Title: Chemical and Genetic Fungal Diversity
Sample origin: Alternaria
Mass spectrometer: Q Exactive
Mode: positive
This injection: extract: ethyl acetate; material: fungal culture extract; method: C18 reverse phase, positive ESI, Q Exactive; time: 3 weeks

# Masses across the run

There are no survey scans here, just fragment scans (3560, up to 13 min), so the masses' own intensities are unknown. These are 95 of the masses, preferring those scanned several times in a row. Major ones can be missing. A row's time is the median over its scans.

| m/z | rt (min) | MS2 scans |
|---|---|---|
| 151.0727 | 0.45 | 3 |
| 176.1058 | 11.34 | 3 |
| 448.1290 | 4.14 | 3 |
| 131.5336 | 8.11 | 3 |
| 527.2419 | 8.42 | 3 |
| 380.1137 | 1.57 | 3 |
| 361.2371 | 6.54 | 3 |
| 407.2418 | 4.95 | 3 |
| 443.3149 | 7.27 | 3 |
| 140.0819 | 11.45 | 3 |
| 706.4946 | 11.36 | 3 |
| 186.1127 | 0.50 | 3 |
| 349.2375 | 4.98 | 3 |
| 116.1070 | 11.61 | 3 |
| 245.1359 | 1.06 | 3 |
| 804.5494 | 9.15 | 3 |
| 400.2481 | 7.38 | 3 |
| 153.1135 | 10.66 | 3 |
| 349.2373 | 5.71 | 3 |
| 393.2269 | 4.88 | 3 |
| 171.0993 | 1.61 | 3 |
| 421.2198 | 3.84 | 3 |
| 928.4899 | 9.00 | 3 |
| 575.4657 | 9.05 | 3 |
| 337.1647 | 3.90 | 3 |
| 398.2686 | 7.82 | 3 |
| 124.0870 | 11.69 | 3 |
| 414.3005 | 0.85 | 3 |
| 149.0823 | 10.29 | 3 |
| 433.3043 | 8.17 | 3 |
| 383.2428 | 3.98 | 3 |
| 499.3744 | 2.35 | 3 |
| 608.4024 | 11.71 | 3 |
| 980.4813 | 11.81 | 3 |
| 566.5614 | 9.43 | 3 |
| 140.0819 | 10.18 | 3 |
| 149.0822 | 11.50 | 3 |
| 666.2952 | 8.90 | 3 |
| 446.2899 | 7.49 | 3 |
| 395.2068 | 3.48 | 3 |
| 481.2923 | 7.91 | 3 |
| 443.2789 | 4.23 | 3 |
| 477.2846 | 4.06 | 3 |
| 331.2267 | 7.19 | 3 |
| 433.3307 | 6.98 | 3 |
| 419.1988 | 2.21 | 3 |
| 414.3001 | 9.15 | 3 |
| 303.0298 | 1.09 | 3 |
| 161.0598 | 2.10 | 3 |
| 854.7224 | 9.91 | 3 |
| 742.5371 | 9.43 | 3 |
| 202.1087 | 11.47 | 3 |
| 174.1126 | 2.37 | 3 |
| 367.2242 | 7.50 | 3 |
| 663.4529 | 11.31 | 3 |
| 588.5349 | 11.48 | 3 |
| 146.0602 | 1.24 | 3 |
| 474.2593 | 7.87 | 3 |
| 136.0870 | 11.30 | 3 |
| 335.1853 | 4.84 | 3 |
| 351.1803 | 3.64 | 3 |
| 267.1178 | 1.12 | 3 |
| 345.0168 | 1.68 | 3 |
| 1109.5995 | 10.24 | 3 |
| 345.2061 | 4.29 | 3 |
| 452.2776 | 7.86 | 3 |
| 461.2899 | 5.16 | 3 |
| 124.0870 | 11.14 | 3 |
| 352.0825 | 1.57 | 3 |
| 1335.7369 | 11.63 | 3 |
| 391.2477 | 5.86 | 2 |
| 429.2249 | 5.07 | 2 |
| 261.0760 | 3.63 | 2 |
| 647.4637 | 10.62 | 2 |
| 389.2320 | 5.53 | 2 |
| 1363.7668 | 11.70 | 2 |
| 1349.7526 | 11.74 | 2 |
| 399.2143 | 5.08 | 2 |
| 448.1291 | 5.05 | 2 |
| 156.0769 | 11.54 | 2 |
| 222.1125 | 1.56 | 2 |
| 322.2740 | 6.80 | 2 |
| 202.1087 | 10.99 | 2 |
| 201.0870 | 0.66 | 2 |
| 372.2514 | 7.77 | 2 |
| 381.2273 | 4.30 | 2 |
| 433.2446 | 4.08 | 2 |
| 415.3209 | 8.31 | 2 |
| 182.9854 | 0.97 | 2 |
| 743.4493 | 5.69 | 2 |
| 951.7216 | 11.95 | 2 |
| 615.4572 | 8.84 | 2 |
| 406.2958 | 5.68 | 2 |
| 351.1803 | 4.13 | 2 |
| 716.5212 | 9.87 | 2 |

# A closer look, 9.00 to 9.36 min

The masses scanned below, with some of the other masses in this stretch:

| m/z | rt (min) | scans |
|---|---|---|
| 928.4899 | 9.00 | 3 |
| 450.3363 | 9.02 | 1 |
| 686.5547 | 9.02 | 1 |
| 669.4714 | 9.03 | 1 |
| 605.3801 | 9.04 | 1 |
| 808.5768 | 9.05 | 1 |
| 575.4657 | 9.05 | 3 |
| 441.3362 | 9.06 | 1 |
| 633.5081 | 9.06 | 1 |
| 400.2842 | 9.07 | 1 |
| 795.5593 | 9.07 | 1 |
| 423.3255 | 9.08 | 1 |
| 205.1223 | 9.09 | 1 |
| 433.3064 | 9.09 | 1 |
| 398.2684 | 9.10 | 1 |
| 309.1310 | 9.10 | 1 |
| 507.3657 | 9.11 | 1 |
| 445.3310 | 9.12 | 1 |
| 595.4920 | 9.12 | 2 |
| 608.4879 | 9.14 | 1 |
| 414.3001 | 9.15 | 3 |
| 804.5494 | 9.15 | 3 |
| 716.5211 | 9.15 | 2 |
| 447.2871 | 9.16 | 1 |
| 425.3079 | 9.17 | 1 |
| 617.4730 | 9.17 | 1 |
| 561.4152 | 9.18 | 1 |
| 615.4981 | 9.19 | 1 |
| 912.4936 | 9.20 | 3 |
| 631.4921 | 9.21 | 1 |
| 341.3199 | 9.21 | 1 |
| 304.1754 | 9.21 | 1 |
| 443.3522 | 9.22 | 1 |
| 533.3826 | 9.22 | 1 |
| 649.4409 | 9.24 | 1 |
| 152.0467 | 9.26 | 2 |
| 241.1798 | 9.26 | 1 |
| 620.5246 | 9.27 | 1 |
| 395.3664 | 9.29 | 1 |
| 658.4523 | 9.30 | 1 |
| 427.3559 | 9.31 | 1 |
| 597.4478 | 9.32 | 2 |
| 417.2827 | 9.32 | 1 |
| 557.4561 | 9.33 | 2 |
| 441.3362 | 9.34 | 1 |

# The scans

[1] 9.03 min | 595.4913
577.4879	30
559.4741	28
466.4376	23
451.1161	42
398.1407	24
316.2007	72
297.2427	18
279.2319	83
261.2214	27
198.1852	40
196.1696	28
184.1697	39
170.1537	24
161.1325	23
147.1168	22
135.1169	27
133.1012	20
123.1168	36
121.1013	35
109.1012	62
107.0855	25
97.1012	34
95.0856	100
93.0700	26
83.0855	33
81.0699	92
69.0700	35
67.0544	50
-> C36H67O6+; most likely C36H66O6 as [M+H]+. No structure assigned. This scan alone may not settle the call.
Peaks: 559.4741: C36H63O4+; 297.2427: C18H33O3+; 279.2319: C18H31O2+; 261.2214: C18H29O+; 161.1325: C12H17+; 147.1168: C11H15+; 135.1169: C10H15+; 133.1012: C10H13+; 123.1168: C9H15+; 109.1012: C8H13+; 107.0855: C8H11+; 97.1012: C7H13+; 95.0856: C7H11+; 93.0700: C7H9+; 83.0855: C6H11+; 81.0699: C6H9+; 69.0700: C5H9+; 67.0544: C5H7+

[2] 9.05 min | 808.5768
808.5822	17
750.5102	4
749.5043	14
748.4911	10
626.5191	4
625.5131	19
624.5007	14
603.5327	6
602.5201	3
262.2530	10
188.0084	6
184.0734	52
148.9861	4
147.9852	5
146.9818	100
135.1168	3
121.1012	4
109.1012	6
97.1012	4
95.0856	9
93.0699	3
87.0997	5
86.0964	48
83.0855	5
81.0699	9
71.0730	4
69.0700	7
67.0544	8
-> Neutral losses: C3H9N to 749.5043. Small ions: 109.1012 C8H13+, 95.0856 C7H11+, 86.0964 C5H12N+, 83.0855 C6H11+, 81.0699 C6H9+, 69.0700 C5H9+, 67.0544 C5H7+. No confident formula. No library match.

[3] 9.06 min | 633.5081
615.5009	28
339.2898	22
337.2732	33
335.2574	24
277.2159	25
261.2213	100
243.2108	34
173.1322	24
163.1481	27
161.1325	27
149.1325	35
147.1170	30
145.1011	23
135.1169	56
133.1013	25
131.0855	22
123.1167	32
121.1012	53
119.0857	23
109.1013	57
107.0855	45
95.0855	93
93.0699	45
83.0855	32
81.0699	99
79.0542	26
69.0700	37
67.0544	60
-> Ion formula probably C39H69O6+.
Peaks: 339.2898: C21H39O3+; 337.2732: C21H37O3+; 335.2574: C21H35O3+; 277.2159: C18H29O2+; 261.2213: C18H29O+; 243.2108: C18H27+; 173.1322: C13H17+; 163.1481: C12H19+; 161.1325: C12H17+; 149.1325: C11H17+; 147.1170: C11H15+; 145.1011: C11H13+; 135.1169: C10H15+; 133.1013: C10H13+; 131.0855: C10H11+; 123.1167: C9H15+; 119.0857: C9H11+; 109.1013: C8H13+; 107.0855: C8H11+; 95.0855: C7H11+; 93.0699: C7H9+; 83.0855: C6H11+; 81.0699: C6H9+; 79.0542: C6H7+; 69.0700: C5H9+; 67.0544: C5H7+

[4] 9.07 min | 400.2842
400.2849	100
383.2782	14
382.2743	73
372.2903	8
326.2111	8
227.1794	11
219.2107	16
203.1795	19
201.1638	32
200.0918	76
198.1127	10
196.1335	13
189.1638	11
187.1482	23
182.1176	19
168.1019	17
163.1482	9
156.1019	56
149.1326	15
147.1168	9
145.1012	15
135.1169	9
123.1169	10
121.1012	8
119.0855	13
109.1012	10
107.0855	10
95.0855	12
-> C25H38NO3+; most likely C25H37NO3 as [M+H]+. No structure assigned.
Ranked candidates for C25H37NO3 [M+H]+: CC=C(C)C1C(C)=CC2CCCC(C)C2C1C(=O)C1=C(O)C(C(C)C)N(C)C1=O, p=0.42; CC=C(C)C1C(C)=CC2CCCC(C)C2C1C(O)=C1C(=O)NC(C(C)CC)C1=O (in silico), p=0.04; other, p=0.54
Peaks: 400.2849: precursor; 382.2743: C25H36NO2+; 372.2903: C24H38NO2+; 326.2111: C21H28NO2+; 227.1794: C17H23+; 219.2107: C16H27+; 203.1795: C15H23+; 201.1638: C15H21+; 198.1127: C10H16NO3+; 196.1335: C11H18NO2+; 189.1638: C14H21+; 187.1482: C14H19+; 182.1176: C10H16NO2+; 168.1019: C9H14NO2+; 163.1482: C12H19+; 156.1019: C8H14NO2+; 149.1326: C11H17+; 147.1168: C11H15+; 145.1012: C11H13+; 135.1169: C10H15+; 123.1169: C9H15+; 119.0855: C9H11+; 109.1012: C8H13+; 107.0855: C8H11+; 95.0855: C7H11+

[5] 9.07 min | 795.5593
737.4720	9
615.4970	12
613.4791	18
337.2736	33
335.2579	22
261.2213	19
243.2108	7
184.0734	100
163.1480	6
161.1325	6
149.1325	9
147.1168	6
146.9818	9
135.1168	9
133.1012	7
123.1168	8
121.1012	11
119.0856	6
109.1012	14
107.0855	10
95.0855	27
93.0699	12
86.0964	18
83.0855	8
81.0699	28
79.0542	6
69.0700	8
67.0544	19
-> Neutral losses: C6H12O6 to 615.4970. Small ions: 163.1480 C12H19+, 161.1325 C12H17+, 149.1325 C11H17+, 147.1168 C11H15+, 135.1168 C10H15+, 133.1012 C10H13+, 123.1168 C9H15+, 119.0856 C9H11+, 109.1012 C8H13+, 107.0855 C8H11+, 95.0855 C7H11+, 93.0699 C7H9+, 86.0964 C5H12N+, 83.0855 C6H11+, 81.0699 C6H9+, 79.0542 C6H7+, 69.0700 C5H9+, 67.0544 C5H7+. No confident formula. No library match.

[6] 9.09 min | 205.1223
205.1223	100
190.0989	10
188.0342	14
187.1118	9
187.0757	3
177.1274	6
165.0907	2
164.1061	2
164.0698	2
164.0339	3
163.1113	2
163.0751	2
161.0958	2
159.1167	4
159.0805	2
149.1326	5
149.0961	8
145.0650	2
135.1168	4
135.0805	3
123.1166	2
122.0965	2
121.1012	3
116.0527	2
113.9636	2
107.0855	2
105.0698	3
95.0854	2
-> Composition C13H17O2+; not identified further.
Ranked candidates for C13H16O2 [M+H]+: 2,5,7,8-tetramethyl-2H-chromen-6-ol, Cc1c(C)c2c(c(C)c1O)C=CC(C)O2, p=0.26; other, p=0.74
Peaks: 205.1223: precursor; 190.0989: C12H14O2+•; 187.1118: C13H15O+; 177.1274: C12H17O+; 165.0907: C10H13O2+; 163.1113: C11H15O+; 163.0751: C10H11O2+; 161.0958: C11H13O+; 159.1167: C12H15+; 159.0805: C11H11O+; 149.1326: C11H17+; 149.0961: C10H13O+; 145.0650: C10H9O+; 135.1168: C10H15+; 135.0805: C9H11O+; 123.1166: C9H15+; 107.0855: C8H11+; 105.0698: C8H9+; 95.0854: C7H11+

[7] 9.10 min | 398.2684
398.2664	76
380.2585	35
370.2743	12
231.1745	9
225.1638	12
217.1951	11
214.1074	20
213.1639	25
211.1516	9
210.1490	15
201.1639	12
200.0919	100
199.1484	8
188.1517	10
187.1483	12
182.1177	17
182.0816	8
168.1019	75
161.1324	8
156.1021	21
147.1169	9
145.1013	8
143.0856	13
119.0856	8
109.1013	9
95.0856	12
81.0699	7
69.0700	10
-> Neutral losses: H2O to 380.2585, CO to 370.2743. Small ions: 161.1324 C12H17+, 156.1021 C8H14NO2+, 147.1169 C11H15+, 145.1013 C11H13+, 143.0856 C11H11+, 119.0856 C9H11+, 109.1013 C8H13+, 95.0856 C7H11+, 81.0699 C6H9+, 69.0700 C5H9+. No confident formula. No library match.

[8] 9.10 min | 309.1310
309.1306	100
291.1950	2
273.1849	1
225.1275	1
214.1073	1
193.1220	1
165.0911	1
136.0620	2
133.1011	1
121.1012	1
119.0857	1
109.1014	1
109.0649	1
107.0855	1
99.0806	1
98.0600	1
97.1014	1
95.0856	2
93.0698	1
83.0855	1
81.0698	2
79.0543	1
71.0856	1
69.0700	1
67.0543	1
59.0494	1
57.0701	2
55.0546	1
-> C14H22NaO6+; most likely C14H22O6 as [M+Na]+. No structure assigned.
Peaks: 309.1306: precursor; 193.1220: C12H17O2+; 165.0911: C10H13O2+; 133.1011: C10H13+; 119.0857: C9H11+; 109.1014: C8H13+; 109.0649: C7H9O+; 107.0855: C8H11+; 99.0806: C6H11O+; 97.1014: C7H13+; 95.0856: C7H11+; 93.0698: C7H9+; 83.0855: C6H11+; 81.0698: C6H9+; 79.0543: C6H7+; 71.0856: C5H11+; 69.0700: C5H9+; 67.0543: C5H7+; 59.0494: C3H7O+; 57.0701: C4H9+; 55.0546: C4H7+

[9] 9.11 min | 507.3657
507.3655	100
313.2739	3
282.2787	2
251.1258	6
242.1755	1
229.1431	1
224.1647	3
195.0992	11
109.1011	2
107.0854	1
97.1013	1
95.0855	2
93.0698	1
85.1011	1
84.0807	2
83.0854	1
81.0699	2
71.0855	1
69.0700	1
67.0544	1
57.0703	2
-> Small ions: 109.1011 C8H13+, 107.0854 C8H11+, 97.1013 C7H13+, 95.0855 C7H11+, 93.0698 C7H9+, 85.1011 C6H13+, 84.0807 C5H10N+, 83.0854 C6H11+, 81.0699 C6H9+, 71.0855 C5H11+, 69.0700 C5H9+, 67.0544 C5H7+, 57.0703 C4H9+. No confident formula. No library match.

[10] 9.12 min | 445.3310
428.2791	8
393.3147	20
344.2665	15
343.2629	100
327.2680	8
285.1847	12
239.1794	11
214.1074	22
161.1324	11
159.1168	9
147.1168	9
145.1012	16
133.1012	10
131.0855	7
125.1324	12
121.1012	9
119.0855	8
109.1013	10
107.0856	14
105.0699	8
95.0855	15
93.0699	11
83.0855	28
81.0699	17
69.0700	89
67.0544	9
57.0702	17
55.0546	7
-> C28H45O4+; most likely C28H44O4 as [M+H]+. No structure assigned.
Peaks: 343.2629: C23H35O2+; 327.2680: C23H35O+; 285.1847: C19H25O2+; 239.1794: C18H23+; 161.1324: C12H17+; 159.1168: C12H15+; 147.1168: C11H15+; 145.1012: C11H13+; 133.1012: C10H13+; 131.0855: C10H11+; 125.1324: C9H17+; 119.0855: C9H11+; 109.1013: C8H13+; 107.0856: C8H11+; 105.0699: C8H9+; 95.0855: C7H11+; 93.0699: C7H9+; 83.0855: C6H11+; 81.0699: C6H9+; 69.0700: C5H9+; 67.0544: C5H7+; 57.0702: C4H9+; 55.0546: C4H7+

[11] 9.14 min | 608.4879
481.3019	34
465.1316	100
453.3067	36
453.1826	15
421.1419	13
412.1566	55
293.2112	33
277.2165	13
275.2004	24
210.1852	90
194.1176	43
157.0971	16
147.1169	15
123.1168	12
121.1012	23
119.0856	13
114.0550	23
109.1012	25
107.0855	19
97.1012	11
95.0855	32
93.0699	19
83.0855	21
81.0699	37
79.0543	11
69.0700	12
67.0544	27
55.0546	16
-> Small ions: 157.0971 C7H13N2O2+, 147.1169 C11H15+, 123.1168 C9H15+, 119.0856 C9H11+, 114.0550 C5H8NO2+, 109.1012 C8H13+, 107.0855 C8H11+, 97.1012 C7H13+, 95.0855 C7H11+, 93.0699 C7H9+, 83.0855 C6H11+, 81.0699 C6H9+, 79.0543 C6H7+, 69.0700 C5H9+, 67.0544 C5H7+, 55.0546 C4H7+. No confident formula. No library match.

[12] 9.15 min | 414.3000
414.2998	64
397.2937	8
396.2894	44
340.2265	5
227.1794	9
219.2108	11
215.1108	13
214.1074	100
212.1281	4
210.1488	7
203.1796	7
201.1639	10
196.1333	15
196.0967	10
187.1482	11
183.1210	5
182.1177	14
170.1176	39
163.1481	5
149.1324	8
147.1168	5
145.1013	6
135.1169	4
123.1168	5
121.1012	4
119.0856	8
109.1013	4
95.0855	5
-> C26H40NO3+; most likely C26H39NO3 as [M+H]+. No structure assigned.
Ranked candidates for C26H39NO3 [M+H]+: CC=C(C)C1C=CC2CC(C)CC(C)C2C1C(O)=C1C(=O)C(C(C)CC)N(C)C1=O, p=0.28; Trichobotrysin E, CC=C(C)C1C(C)=CC2CCCC(C)C2C1C(O)=C1C(=O)C(C(C)CC)N(C)C1=O, p=0.17; other, p=0.55
Peaks: 414.2998: precursor; 396.2894: C26H38NO2+; 340.2265: C22H30NO2+; 227.1794: C17H23+; 219.2108: C16H27+; 212.1281: C11H18NO3+; 210.1488: C12H20NO2+; 203.1796: C15H23+; 201.1639: C15H21+; 196.1333: C11H18NO2+; 196.0967: C10H14NO3+; 187.1482: C14H19+; 182.1177: C10H16NO2+; 170.1176: C9H16NO2+; 163.1481: C12H19+; 149.1324: C11H17+; 147.1168: C11H15+; 145.1013: C11H13+; 123.1168: C9H15+; 119.0856: C9H11+; 109.1013: C8H13+; 95.0855: C7H11+

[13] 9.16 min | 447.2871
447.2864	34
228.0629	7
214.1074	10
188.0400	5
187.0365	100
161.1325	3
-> C28H40NaO3+; most likely C28H40O3 as [M+Na]+. No structure assigned. This scan alone may not settle the call.
Peaks: 447.2864: precursor; 187.0365: C9H8NaO3+

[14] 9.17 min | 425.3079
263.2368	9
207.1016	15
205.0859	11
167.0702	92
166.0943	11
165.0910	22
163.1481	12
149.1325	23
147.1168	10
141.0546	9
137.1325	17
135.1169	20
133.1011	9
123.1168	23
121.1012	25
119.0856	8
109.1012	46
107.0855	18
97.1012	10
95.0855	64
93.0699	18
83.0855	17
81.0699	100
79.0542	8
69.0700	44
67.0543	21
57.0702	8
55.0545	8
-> Small ions: 163.1481 C12H19+, 149.1325 C11H17+, 147.1168 C11H15+, 141.0546 C7H9O3+, 137.1325 C10H17+, 135.1169 C10H15+, 133.1011 C10H13+, 123.1168 C9H15+, 119.0856 C9H11+, 109.1012 C8H13+, 107.0855 C8H11+, 97.1012 C7H13+, 95.0855 C7H11+, 93.0699 C7H9+, 83.0855 C6H11+, 81.0699 C6H9+, 79.0542 C6H7+, 69.0700 C5H9+, 67.0543 C5H7+, 57.0702 C4H9+, 55.0545 C4H7+. Tentative formulas, best first: C25H45O3S+ 0.26. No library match.

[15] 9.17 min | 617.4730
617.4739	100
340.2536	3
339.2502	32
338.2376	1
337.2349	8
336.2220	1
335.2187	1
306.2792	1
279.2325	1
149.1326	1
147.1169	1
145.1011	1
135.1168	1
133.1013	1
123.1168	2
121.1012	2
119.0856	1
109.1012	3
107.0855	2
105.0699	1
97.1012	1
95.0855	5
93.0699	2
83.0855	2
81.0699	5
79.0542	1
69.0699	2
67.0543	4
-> Elutes with scan 1, and together they fit one molecule, C36H66O6, as [M+H]+ there and [M+Na]+ here. Without that clue: Small ions: 123.1168 C9H15+, 109.1012 C8H13+, 107.0855 C8H11+, 95.0855 C7H11+, 93.0699 C7H9+, 83.0855 C6H11+, 81.0699 C6H9+, 69.0699 C5H9+, 67.0543 C5H7+. No confident formula. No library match.

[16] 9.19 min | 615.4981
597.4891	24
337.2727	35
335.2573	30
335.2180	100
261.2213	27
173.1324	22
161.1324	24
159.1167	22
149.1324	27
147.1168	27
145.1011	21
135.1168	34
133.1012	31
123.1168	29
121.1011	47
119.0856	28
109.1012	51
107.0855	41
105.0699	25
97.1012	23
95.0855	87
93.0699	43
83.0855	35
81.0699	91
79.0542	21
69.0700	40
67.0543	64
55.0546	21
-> Composition C39H67O5+; not identified further. Likely class: Glycerolipids.
Peaks: 597.4891: C39H65O4+; 335.2573: C21H35O3+; 261.2213: C18H29O+; 173.1324: C13H17+; 161.1324: C12H17+; 159.1167: C12H15+; 149.1324: C11H17+; 147.1168: C11H15+; 145.1011: C11H13+; 135.1168: C10H15+; 133.1012: C10H13+; 123.1168: C9H15+; 119.0856: C9H11+; 109.1012: C8H13+; 107.0855: C8H11+; 105.0699: C8H9+; 97.1012: C7H13+; 95.0855: C7H11+; 93.0699: C7H9+; 83.0855: C6H11+; 81.0699: C6H9+; 79.0542: C6H7+; 69.0700: C5H9+; 67.0543: C5H7+; 55.0546: C4H7+

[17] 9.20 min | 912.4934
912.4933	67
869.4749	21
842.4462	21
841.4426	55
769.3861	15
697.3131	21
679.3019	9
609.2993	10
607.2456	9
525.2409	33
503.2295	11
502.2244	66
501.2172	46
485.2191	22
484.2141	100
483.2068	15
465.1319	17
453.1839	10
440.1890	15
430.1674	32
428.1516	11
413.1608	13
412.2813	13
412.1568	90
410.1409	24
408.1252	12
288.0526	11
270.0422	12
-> No confident formula. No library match.

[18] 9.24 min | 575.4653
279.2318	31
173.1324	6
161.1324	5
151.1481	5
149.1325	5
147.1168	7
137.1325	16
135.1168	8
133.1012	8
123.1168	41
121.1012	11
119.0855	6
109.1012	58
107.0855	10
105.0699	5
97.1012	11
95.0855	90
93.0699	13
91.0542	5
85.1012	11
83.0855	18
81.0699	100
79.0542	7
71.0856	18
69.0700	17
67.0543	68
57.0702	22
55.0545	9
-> Ion formula probably C36H63O5+.
Peaks: 279.2318: C18H31O2+; 173.1324: C13H17+; 161.1324: C12H17+; 151.1481: C11H19+; 149.1325: C11H17+; 147.1168: C11H15+; 137.1325: C10H17+; 135.1168: C10H15+; 133.1012: C10H13+; 123.1168: C9H15+; 119.0855: C9H11+; 109.1012: C8H13+; 107.0855: C8H11+; 105.0699: C8H9+; 97.1012: C7H13+; 95.0855: C7H11+; 93.0699: C7H9+; 91.0542: C7H7+; 85.1012: C6H13+; 83.0855: C6H11+; 81.0699: C6H9+; 79.0542: C6H7+; 71.0856: C5H11+; 69.0700: C5H9+; 67.0543: C5H7+; 57.0702: C4H9+; 55.0545: C4H7+

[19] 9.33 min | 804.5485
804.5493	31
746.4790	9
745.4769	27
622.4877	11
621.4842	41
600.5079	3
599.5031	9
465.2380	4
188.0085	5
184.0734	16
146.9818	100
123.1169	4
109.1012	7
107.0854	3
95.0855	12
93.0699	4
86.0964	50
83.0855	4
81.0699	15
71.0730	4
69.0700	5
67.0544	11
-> Tentatively the lipid PC 36:4 (C44H80NO8P, [M+Na]+).
Peaks: 804.5493: precursor; 745.4769: C41H71NaO8P+; 465.2380: C23H39NaO6P+; 188.0085: C4H8NNaO4P+; 146.9818: C2H5NaO4P+; 109.1012: C8H13+; 95.0855: C7H11+; 93.0699: C7H9+; 86.0964: C5H12N+; 81.0699: C6H9+; 69.0700: C5H9+; 67.0544: C5H7+

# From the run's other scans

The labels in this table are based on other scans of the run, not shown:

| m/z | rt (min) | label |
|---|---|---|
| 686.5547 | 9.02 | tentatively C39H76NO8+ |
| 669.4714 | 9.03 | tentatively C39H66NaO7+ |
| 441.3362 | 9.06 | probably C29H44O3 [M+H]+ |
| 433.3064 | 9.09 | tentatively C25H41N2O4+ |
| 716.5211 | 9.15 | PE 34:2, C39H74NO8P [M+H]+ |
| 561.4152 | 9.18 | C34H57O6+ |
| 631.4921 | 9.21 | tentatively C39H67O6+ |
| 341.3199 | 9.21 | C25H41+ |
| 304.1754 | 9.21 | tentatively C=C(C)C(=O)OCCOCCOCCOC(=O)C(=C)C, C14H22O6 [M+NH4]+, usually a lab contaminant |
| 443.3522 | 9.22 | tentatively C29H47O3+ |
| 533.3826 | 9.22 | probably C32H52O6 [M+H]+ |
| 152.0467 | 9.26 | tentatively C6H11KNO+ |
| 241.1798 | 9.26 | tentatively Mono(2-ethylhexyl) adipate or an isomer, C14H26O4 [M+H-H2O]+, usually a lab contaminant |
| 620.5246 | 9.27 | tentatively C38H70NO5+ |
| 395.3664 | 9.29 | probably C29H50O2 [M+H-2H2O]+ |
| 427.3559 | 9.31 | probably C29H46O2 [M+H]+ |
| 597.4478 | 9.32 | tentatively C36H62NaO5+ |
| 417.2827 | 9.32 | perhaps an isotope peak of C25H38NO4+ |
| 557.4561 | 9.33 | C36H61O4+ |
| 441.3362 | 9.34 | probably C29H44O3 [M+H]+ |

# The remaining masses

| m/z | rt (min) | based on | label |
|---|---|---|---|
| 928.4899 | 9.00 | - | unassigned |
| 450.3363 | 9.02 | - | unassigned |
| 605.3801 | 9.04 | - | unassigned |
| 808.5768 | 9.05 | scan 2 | unassigned |
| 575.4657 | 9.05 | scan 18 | tentatively C36H63O5+ |
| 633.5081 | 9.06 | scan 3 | tentatively C39H69O6+ |
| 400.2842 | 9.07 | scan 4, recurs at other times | probably C25H37NO3 [M+H]+ (perhaps background, or a peak's tail) |
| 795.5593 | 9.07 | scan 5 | unassigned |
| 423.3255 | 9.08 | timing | probably [M+H-H2O]+ of the molecule that gives 441.3362 (C29H44O3) |
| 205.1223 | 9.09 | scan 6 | C13H17O2+ |
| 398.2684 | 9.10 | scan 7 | unassigned |
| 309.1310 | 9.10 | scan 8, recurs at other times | probably C14H22O6 [M+Na]+ (perhaps background, or a peak's tail) |
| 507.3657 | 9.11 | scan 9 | unassigned |
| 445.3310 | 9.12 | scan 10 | probably C28H44O4 [M+H]+ |
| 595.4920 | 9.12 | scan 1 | probably C36H66O6 [M+H]+ |
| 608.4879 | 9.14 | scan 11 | unassigned |
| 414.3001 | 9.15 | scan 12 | probably C26H39NO3 [M+H]+ |
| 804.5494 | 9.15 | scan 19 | tentatively PC 36:4, C44H80NO8P [M+Na]+ |
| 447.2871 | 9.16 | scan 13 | probably C28H40O3 [M+Na]+ |
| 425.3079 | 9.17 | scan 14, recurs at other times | unassigned (perhaps background, or a peak's tail) |
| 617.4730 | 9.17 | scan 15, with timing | probably [M+Na]+ of the molecule that gives 595.4920 (C36H66O6) |
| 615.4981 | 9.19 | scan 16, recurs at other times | C39H67O5+ (perhaps background, or a peak's tail) |
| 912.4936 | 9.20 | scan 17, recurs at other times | unassigned (perhaps background, or a peak's tail) |
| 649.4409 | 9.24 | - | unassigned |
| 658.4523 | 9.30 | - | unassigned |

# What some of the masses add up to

- At 9.06 min, 2 masses probably come from one molecule, C29H44O3: 441.3362 [M+H]+ and 423.3255 [M+H-H2O]+.
- At 9.12 min, 2 masses probably come from one molecule, C36H66O6: 595.4920 [M+H]+ and 617.4730 [M+Na]+.